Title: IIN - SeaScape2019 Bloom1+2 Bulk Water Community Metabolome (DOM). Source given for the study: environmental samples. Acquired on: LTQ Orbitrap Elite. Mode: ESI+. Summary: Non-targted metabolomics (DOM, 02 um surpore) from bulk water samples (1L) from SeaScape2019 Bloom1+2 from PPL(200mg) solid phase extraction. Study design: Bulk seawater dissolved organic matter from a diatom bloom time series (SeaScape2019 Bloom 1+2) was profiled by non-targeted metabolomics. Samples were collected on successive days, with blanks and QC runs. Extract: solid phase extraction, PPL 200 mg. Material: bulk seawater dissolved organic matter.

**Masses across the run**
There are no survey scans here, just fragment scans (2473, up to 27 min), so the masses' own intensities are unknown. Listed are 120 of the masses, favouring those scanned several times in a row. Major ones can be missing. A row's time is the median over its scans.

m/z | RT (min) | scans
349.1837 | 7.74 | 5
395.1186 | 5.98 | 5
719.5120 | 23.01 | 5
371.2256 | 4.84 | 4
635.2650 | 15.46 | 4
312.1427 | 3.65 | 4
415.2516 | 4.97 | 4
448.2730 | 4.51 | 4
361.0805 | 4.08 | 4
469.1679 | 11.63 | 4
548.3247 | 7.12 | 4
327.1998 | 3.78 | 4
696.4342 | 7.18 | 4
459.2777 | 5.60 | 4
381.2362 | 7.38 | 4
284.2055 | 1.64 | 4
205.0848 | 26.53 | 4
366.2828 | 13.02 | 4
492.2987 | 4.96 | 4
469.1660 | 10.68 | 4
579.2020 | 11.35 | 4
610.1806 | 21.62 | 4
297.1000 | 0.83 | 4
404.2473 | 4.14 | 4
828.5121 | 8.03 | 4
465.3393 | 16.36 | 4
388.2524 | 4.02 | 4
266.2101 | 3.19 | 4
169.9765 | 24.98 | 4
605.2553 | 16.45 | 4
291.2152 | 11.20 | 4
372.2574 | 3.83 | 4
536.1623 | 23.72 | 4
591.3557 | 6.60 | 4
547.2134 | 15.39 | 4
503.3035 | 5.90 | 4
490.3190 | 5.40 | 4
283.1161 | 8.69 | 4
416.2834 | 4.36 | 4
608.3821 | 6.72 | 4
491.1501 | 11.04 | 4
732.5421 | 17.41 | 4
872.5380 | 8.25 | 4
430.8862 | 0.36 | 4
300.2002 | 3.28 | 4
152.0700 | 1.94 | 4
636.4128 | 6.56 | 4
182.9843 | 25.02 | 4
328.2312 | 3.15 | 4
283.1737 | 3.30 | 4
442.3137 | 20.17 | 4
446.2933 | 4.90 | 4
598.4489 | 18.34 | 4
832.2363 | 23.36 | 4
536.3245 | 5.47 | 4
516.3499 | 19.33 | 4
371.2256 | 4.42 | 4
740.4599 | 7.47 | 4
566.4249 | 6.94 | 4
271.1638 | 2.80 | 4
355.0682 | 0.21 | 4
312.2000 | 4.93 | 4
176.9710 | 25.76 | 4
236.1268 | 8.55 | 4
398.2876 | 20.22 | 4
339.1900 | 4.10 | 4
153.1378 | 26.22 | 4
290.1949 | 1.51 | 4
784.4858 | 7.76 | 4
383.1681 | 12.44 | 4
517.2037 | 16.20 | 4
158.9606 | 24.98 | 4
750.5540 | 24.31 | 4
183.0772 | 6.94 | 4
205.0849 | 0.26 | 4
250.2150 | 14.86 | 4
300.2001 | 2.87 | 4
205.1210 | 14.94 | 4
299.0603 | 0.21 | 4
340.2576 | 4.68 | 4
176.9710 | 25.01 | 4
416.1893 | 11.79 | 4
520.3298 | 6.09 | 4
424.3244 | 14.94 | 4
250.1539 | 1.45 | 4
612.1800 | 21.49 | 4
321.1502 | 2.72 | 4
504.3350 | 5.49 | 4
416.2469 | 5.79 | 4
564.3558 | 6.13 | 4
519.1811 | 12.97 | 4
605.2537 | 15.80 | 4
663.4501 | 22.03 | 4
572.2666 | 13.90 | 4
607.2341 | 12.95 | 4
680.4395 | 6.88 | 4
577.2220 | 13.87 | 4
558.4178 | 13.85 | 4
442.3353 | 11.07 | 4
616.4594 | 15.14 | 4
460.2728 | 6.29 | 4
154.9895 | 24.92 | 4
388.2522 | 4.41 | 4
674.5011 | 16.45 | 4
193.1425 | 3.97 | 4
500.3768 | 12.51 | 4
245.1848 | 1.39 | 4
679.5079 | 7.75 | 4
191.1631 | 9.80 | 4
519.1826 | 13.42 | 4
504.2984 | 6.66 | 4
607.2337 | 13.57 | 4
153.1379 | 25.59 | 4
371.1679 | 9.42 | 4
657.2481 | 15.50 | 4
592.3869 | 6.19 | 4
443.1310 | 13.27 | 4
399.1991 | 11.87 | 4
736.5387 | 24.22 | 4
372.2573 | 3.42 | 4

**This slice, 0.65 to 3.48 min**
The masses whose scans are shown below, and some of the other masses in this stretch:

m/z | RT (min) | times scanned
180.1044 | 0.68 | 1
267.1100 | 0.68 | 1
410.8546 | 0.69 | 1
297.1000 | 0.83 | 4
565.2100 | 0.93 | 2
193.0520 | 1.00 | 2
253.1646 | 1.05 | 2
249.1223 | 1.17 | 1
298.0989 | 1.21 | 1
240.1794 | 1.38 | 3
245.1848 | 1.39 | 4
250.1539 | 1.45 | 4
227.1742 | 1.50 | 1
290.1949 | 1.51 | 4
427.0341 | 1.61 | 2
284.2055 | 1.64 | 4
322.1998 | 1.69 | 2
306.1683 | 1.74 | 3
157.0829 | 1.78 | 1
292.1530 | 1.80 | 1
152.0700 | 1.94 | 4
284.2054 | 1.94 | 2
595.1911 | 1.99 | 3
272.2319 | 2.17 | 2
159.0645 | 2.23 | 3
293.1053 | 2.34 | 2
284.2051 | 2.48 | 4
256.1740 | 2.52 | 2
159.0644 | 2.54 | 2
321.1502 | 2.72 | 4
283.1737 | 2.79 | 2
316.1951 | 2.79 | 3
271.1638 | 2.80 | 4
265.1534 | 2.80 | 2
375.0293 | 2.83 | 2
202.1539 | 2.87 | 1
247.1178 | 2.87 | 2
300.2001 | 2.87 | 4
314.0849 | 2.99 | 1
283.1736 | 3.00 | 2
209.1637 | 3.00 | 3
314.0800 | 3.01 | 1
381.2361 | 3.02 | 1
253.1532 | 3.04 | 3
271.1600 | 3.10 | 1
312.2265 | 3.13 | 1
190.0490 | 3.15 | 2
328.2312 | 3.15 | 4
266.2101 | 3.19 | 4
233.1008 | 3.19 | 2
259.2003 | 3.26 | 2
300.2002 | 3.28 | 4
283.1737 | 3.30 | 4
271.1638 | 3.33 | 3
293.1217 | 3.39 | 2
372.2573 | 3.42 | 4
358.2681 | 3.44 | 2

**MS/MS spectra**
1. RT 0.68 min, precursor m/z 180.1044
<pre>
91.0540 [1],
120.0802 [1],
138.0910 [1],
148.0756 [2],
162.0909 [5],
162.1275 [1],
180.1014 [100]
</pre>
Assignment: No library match. No formula scored well.

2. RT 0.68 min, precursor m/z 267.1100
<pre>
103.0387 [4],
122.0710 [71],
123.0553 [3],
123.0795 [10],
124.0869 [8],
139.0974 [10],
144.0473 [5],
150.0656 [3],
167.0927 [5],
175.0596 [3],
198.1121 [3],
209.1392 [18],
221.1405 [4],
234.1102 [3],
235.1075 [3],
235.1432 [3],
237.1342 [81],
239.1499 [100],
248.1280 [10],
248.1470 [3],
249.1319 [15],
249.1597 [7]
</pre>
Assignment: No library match. No formula scored well. Small ions: 139.0974 C6H11N4+, 124.0869 C6H10N3+, 122.0710 C6H8N3+.

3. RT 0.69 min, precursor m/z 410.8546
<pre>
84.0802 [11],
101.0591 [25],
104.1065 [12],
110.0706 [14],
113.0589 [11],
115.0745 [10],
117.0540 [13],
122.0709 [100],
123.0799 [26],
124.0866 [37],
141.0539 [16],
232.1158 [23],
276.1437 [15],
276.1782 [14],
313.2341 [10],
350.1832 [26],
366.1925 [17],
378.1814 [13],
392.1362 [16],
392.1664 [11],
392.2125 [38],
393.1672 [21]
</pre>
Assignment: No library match. No formula scored well. Small ions: 141.0539 C7H9O3+, 124.0866 C6H10N3+, 123.0799 C8H11O+, 122.0709 C6H8N3+, 117.0540 C5H9O3+, 113.0589 C6H9O2+, 110.0706 C5H8N3+, 104.1065 C5H14NO+, 101.0591 C5H9O2+, 84.0802 C5H10N+.

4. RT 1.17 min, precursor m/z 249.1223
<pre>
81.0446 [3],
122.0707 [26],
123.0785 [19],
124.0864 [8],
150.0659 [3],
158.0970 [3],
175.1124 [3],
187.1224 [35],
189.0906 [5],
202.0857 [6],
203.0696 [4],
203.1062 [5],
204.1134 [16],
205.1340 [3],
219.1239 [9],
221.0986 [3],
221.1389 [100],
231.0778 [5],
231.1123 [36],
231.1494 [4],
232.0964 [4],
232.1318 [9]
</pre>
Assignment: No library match. No formula scored well. Mass differences fit H2O to 231.1123. Small ions: 124.0864 C6H10N3+.

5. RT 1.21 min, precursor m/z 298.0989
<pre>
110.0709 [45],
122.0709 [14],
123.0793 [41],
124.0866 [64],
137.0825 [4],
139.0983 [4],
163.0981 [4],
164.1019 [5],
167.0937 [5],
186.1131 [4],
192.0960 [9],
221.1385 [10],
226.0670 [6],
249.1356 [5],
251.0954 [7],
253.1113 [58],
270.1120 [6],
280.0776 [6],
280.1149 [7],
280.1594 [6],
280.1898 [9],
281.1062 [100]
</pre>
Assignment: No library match. No formula scored well. Small ions: 124.0866 C6H10N3+, 122.0709 C6H8N3+, 110.0709 C5H8N3+.

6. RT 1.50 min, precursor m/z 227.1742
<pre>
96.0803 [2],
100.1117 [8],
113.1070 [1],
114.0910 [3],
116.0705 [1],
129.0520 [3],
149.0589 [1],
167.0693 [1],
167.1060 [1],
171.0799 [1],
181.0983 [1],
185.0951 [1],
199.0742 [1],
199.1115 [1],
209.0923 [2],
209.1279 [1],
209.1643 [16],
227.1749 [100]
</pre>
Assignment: C12H23N2O2+; most likely C12H22N2O2 as [M+H]+. No structure assigned.
Structure candidates for C12H22N2O2 [M+H]+, most likely first: 1,8-diazacyclotetradeca-7,14-diene-7,14-diol, OC1=NCCCCCC(O)=NCCCCC1: 0.24; 1,8-diazacyclotetradecane-2,7-dione, O=C1CCCCC(=O)NCCCCCCN1: 0.11; 6-(3,4,5,6-tetrahydro-2H-azepin-7-ylamino)hexanoic acid, O=C(O)CCCCCNC1=NCCCCC1: 0.06; other: 0.59
Assigned peaks: 96.0803 C6H10N+; 100.1117 C6H14N+; 114.0910 C6H12NO+; 116.0705 C5H10NO2+; 209.1643 C12H21N2O+ (H2O lost); 227.1749 precursor

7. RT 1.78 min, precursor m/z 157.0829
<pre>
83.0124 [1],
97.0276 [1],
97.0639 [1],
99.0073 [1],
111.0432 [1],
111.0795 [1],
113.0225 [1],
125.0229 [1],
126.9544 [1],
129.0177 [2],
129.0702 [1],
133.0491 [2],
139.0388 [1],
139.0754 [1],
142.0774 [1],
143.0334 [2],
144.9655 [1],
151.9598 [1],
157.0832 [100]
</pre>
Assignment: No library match. No formula scored well. Small ions: 111.0432 C6H7O2+, 83.0124 C4H3O2+.

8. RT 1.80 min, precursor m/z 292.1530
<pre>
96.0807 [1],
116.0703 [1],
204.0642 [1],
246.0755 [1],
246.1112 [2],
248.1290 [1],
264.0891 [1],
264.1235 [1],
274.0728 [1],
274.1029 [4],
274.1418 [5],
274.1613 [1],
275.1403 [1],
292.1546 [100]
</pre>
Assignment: Best ion formula, uncertain: C16H22NO4+.

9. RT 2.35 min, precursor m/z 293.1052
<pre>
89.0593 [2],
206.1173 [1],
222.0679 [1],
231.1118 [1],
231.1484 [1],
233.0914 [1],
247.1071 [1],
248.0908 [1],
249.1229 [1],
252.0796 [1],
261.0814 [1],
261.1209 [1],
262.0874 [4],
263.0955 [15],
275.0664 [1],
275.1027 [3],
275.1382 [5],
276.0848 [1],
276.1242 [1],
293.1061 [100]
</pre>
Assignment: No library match. No formula scored well. Mass differences fit CH2O to 263.0955. Small ions: 89.0593 C4H9O2+.

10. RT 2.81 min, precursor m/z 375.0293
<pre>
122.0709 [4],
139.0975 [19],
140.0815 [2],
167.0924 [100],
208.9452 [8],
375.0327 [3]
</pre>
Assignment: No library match. Formula candidates: C9H13N4NaO9P+ 0.65; C16H12ClN4O3S+ 0.12. The first would be C9H13N4O9P as [M+Na]+. Assuming C9H13N4NaO9P+: assigned ions: 208.9452 C2H3NaO8P+, 167.0924 C7H11N4O+, 139.0975 C6H11N4+, 122.0709 C6H8N3+.

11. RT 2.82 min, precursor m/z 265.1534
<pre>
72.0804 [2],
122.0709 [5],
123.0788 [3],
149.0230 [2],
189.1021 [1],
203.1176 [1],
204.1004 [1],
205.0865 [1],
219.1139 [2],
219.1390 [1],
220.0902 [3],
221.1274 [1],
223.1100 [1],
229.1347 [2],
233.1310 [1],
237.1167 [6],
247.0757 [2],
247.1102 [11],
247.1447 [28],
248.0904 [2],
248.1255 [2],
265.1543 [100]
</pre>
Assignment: Best ion formula, uncertain: C14H21N2O3+. This spectrum alone may not be enough to confirm it.

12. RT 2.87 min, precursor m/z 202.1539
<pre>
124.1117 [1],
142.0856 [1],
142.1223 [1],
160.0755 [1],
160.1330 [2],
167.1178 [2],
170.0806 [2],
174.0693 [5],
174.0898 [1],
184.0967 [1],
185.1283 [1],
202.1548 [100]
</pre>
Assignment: C9H20N3O2+; most likely C9H19N3O2 as [M+H]+. No structure assigned.
Structure candidates for C9H19N3O2 [M+H]+, most likely first: 8-(diaminomethylideneamino)octanoic acid, NC(N)=NCCCCCCCC(=O)O: 0.41; other: 0.59
Assigned peaks: 124.1117 C8H14N+ (CH6N2O2 lost); 142.0856 C7H12NO2+ (C2H8N2 lost); 142.1223 C8H16NO+ (CH4N2O lost); 160.1330 C8H18NO2+ (CH2N2 lost); 167.1178 C9H15N2O+ (H2O + NH3 lost); 185.1283 C9H17N2O2+ (NH3 lost); 202.1548 precursor

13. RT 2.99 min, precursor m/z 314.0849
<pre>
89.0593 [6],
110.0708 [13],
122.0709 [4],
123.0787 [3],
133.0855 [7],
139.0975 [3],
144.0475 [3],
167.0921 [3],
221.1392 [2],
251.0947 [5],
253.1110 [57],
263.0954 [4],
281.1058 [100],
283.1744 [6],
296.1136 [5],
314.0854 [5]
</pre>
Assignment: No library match. No formula scored well. Small ions: 133.0855 C6H13O3+, 110.0708 C5H8N3+, 89.0593 C4H9O2+.

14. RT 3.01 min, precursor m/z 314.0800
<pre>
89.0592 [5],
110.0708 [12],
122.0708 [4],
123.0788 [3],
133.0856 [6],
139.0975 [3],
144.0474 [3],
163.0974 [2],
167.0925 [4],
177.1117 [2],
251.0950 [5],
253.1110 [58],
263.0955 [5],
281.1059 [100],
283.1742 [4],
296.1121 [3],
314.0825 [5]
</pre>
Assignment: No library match. No formula scored well. Small ions: 133.0856 C6H13O3+, 110.0708 C5H8N3+.

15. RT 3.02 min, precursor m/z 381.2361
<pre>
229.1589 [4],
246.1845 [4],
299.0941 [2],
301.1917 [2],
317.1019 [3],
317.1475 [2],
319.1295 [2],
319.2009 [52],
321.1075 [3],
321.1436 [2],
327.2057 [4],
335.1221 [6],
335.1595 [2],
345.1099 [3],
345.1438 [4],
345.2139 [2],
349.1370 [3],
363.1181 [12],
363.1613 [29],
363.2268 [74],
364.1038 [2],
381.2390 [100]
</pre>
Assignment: Best ion formula, uncertain: C20H33N2O5+.
Assigned peaks: 229.1589 C16H21O+; 246.1845 C16H24NO+; 319.2009 C18H27N2O3+ (C2H6O2 lost); 327.2057 C20H27N2O2+ (3 H2O lost); 363.2268 C20H31N2O4+ (H2O lost); 381.2390 precursor

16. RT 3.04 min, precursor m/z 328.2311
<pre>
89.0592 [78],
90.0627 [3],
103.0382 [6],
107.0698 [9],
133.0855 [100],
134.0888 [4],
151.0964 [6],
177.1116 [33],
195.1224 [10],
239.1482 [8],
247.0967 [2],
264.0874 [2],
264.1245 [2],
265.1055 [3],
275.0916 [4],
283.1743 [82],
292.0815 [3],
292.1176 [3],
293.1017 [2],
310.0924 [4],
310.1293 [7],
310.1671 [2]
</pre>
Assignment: [M+NH4]+ of C14H30O7; best candidate, uncertain: CCOCCOCCOCCOCCOCCOCCO. Likely class: Organooxygen compounds.
Structure candidates for C14H30O7 [M+NH4]+, most likely first: CCOCCOCCOCCOCCOCCOCCO: 0.61; other: 0.39
Assigned peaks: 89.0592 C4H9O2+; 103.0382 C4H7O3+; 107.0698 C4H11O3+; 133.0855 C6H13O3+; 151.0964 C6H15O4+; 177.1116 C8H17O4+; 195.1224 C8H19O5+; 239.1482 C10H23O6+ (C4H11NO lost); 283.1743 C12H27O7+ (C2H7N lost)

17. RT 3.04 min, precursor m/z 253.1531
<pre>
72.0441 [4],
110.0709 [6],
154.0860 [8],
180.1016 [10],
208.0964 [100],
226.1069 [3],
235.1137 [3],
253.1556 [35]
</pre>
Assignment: C13H21N2O3+; most likely C13H20N2O3 as [M+H]+. No structure assigned.
Structure candidates for C13H20N2O3 [M+H]+, most likely first: COc1ccc(OC(=O)N(C)C)c(CN(C)C)c1: 0.06; COc1ccc(CN(C)C)c(OC(=O)N(C)C)c1: 0.04; other: 0.90
Assigned peaks: 154.0860 C8H12NO2+ (C5H9NO lost); 180.1016 C10H14NO2+ (C3H7NO lost); 208.0964 C11H14NO3+ (C2H7N lost); 253.1556 precursor

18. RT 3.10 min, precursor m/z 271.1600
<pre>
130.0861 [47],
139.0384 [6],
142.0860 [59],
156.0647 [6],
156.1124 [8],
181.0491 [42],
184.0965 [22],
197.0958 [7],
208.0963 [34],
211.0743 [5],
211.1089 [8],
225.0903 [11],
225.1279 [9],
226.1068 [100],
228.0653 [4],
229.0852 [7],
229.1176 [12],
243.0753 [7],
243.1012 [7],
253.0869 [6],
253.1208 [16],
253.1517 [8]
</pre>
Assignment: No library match. No formula scored well.

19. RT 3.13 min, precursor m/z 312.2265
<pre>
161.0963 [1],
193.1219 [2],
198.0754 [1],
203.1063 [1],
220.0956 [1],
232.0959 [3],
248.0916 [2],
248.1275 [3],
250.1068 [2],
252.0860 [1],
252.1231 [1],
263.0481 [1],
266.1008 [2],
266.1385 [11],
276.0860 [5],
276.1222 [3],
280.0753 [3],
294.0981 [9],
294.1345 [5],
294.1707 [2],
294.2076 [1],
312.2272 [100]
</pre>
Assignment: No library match. No formula scored well.

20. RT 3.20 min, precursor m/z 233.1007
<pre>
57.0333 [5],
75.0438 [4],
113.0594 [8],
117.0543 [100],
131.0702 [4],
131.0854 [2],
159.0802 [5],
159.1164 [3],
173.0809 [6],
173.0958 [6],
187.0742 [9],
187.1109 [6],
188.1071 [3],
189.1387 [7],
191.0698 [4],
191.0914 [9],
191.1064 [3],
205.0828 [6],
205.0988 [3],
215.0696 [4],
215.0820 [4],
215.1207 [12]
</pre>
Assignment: Possibly a dimer of the ion at 117.0543. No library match. Formula candidates: C10H17O6+ 0.44. Small ions: 117.0543 C5H9O3+, 113.0594 C6H9O2+, 57.0333 C3H5O+.

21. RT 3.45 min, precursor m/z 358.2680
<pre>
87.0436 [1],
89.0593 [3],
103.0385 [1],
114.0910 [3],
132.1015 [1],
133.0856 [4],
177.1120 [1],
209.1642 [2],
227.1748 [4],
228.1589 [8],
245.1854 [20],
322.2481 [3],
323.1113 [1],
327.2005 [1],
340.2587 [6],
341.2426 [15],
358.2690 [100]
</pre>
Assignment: [M+H]+ of C18H35N3O4, probably 6-[6-(6-aminohexanoylamino)hexanoylamino]hexanoic acid, NCCCCCC(=O)NCCCCCC(=O)NCCCCCC(=O)O.
Structure candidates for C18H35N3O4 [M+H]+, most likely first: 6-[6-(6-aminohexanoylamino)hexanoylamino]hexanoic acid, NCCCCCC(=O)NCCCCCC(=O)NCCCCCC(=O)O: 0.77; other: 0.23
Assigned peaks: 87.0436 C4H7O2+ (piece *CCCC(=O)O); 103.0385 C4H7O3+; 114.0910 C6H12NO+ (piece *C(=O)CCCCCN); 132.1015 C6H14NO2+ (piece *NCCCCCC(=O)O); 209.1642 C12H21N2O+; 227.1748 C12H23N2O2+ (piece *C(=O)CCCCCNC(=O)CCCCCN); 228.1589 C12H22NO3+ (piece *CCCCCC(=O)NCCCCCC(=O)O); 245.1854 C12H25N2O3+ (piece *NCCCCCC(=O)NCCCCCC(=O)O); 322.2481 C18H32N3O2+ (2 H2O lost); 340.2587 C18H34N3O3+ (H2O lost); 341.2426 C18H33N2O4+ (NH3 lost); 358.2690 precursor

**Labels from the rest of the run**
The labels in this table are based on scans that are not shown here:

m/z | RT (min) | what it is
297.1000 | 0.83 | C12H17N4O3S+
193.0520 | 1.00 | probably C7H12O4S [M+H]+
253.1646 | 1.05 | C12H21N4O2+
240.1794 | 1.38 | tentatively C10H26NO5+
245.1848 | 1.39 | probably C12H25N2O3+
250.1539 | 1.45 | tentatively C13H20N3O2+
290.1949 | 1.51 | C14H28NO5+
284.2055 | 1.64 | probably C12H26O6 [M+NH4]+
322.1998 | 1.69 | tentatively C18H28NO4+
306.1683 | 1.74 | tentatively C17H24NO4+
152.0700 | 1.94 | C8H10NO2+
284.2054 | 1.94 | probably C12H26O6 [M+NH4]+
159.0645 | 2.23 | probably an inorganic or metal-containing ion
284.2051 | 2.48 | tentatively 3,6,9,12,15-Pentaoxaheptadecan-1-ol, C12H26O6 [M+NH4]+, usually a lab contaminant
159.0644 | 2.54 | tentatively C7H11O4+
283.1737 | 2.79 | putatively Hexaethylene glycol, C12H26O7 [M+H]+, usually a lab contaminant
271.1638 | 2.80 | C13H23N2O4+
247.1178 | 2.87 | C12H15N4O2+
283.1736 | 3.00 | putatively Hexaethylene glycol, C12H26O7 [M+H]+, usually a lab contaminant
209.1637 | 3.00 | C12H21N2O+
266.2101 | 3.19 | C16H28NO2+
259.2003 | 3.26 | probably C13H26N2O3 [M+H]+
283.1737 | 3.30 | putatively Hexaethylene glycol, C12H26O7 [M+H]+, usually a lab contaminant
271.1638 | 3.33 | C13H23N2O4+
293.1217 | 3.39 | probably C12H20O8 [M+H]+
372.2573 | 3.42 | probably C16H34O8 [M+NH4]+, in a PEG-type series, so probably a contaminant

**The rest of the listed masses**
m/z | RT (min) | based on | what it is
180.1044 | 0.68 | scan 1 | unknown
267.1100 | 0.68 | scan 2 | unknown
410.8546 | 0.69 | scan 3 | unknown
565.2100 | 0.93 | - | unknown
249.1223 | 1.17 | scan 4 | unknown
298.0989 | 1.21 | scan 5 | unknown
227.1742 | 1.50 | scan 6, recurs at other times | probably C12H22N2O2 [M+H]+ (perhaps background, or a peak's tail)
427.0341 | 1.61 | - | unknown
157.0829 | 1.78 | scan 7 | unknown
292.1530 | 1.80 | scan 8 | tentatively C16H22NO4+
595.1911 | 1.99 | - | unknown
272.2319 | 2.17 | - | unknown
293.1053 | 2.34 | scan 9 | unknown
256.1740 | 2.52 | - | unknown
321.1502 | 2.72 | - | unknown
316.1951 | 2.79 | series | probably a PEG-type polymer or detergent, in a series with steps of C2H4O
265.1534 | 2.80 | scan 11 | tentatively C14H21N2O3+
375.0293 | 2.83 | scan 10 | unknown
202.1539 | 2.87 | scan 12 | probably C9H19N3O2 [M+H]+
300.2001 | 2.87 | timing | probably [M+NH4]+ of the molecule that gives 283.1737 (putatively Hexaethylene glycol), usually a lab contaminant
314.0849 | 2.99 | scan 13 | unknown
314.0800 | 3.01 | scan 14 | unknown
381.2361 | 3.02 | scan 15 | tentatively C20H33N2O5+
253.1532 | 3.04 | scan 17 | probably C13H20N2O3 [M+H]+
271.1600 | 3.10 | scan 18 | unknown
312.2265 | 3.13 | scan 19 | unknown
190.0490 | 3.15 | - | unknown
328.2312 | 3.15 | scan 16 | tentatively CCOCCOCCOCCOCCOCCOCCO, C14H30O7 [M+NH4]+, usually a lab contaminant
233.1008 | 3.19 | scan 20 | unknown
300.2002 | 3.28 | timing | probably [M+NH4]+ of the molecule that gives 283.1737 (putatively Hexaethylene glycol), usually a lab contaminant
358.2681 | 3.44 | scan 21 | likely 6-[6-(6-aminohexanoylamino)hexanoylamino]hexanoic acid, C18H35N3O4 [M+H]+, usually a lab contaminant

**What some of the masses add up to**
- At 2.79 min, 2 masses probably come from one molecule, putatively Hexaethylene glycol (C12H26O7), usually a lab contaminant: 283.1737 [M+H]+ and 300.2001 [M+NH4]+.
- At 3.30 min, 2 masses probably come from one molecule, putatively Hexaethylene glycol (C12H26O7), usually a lab contaminant: 283.1737 [M+H]+ and 300.2002 [M+NH4]+.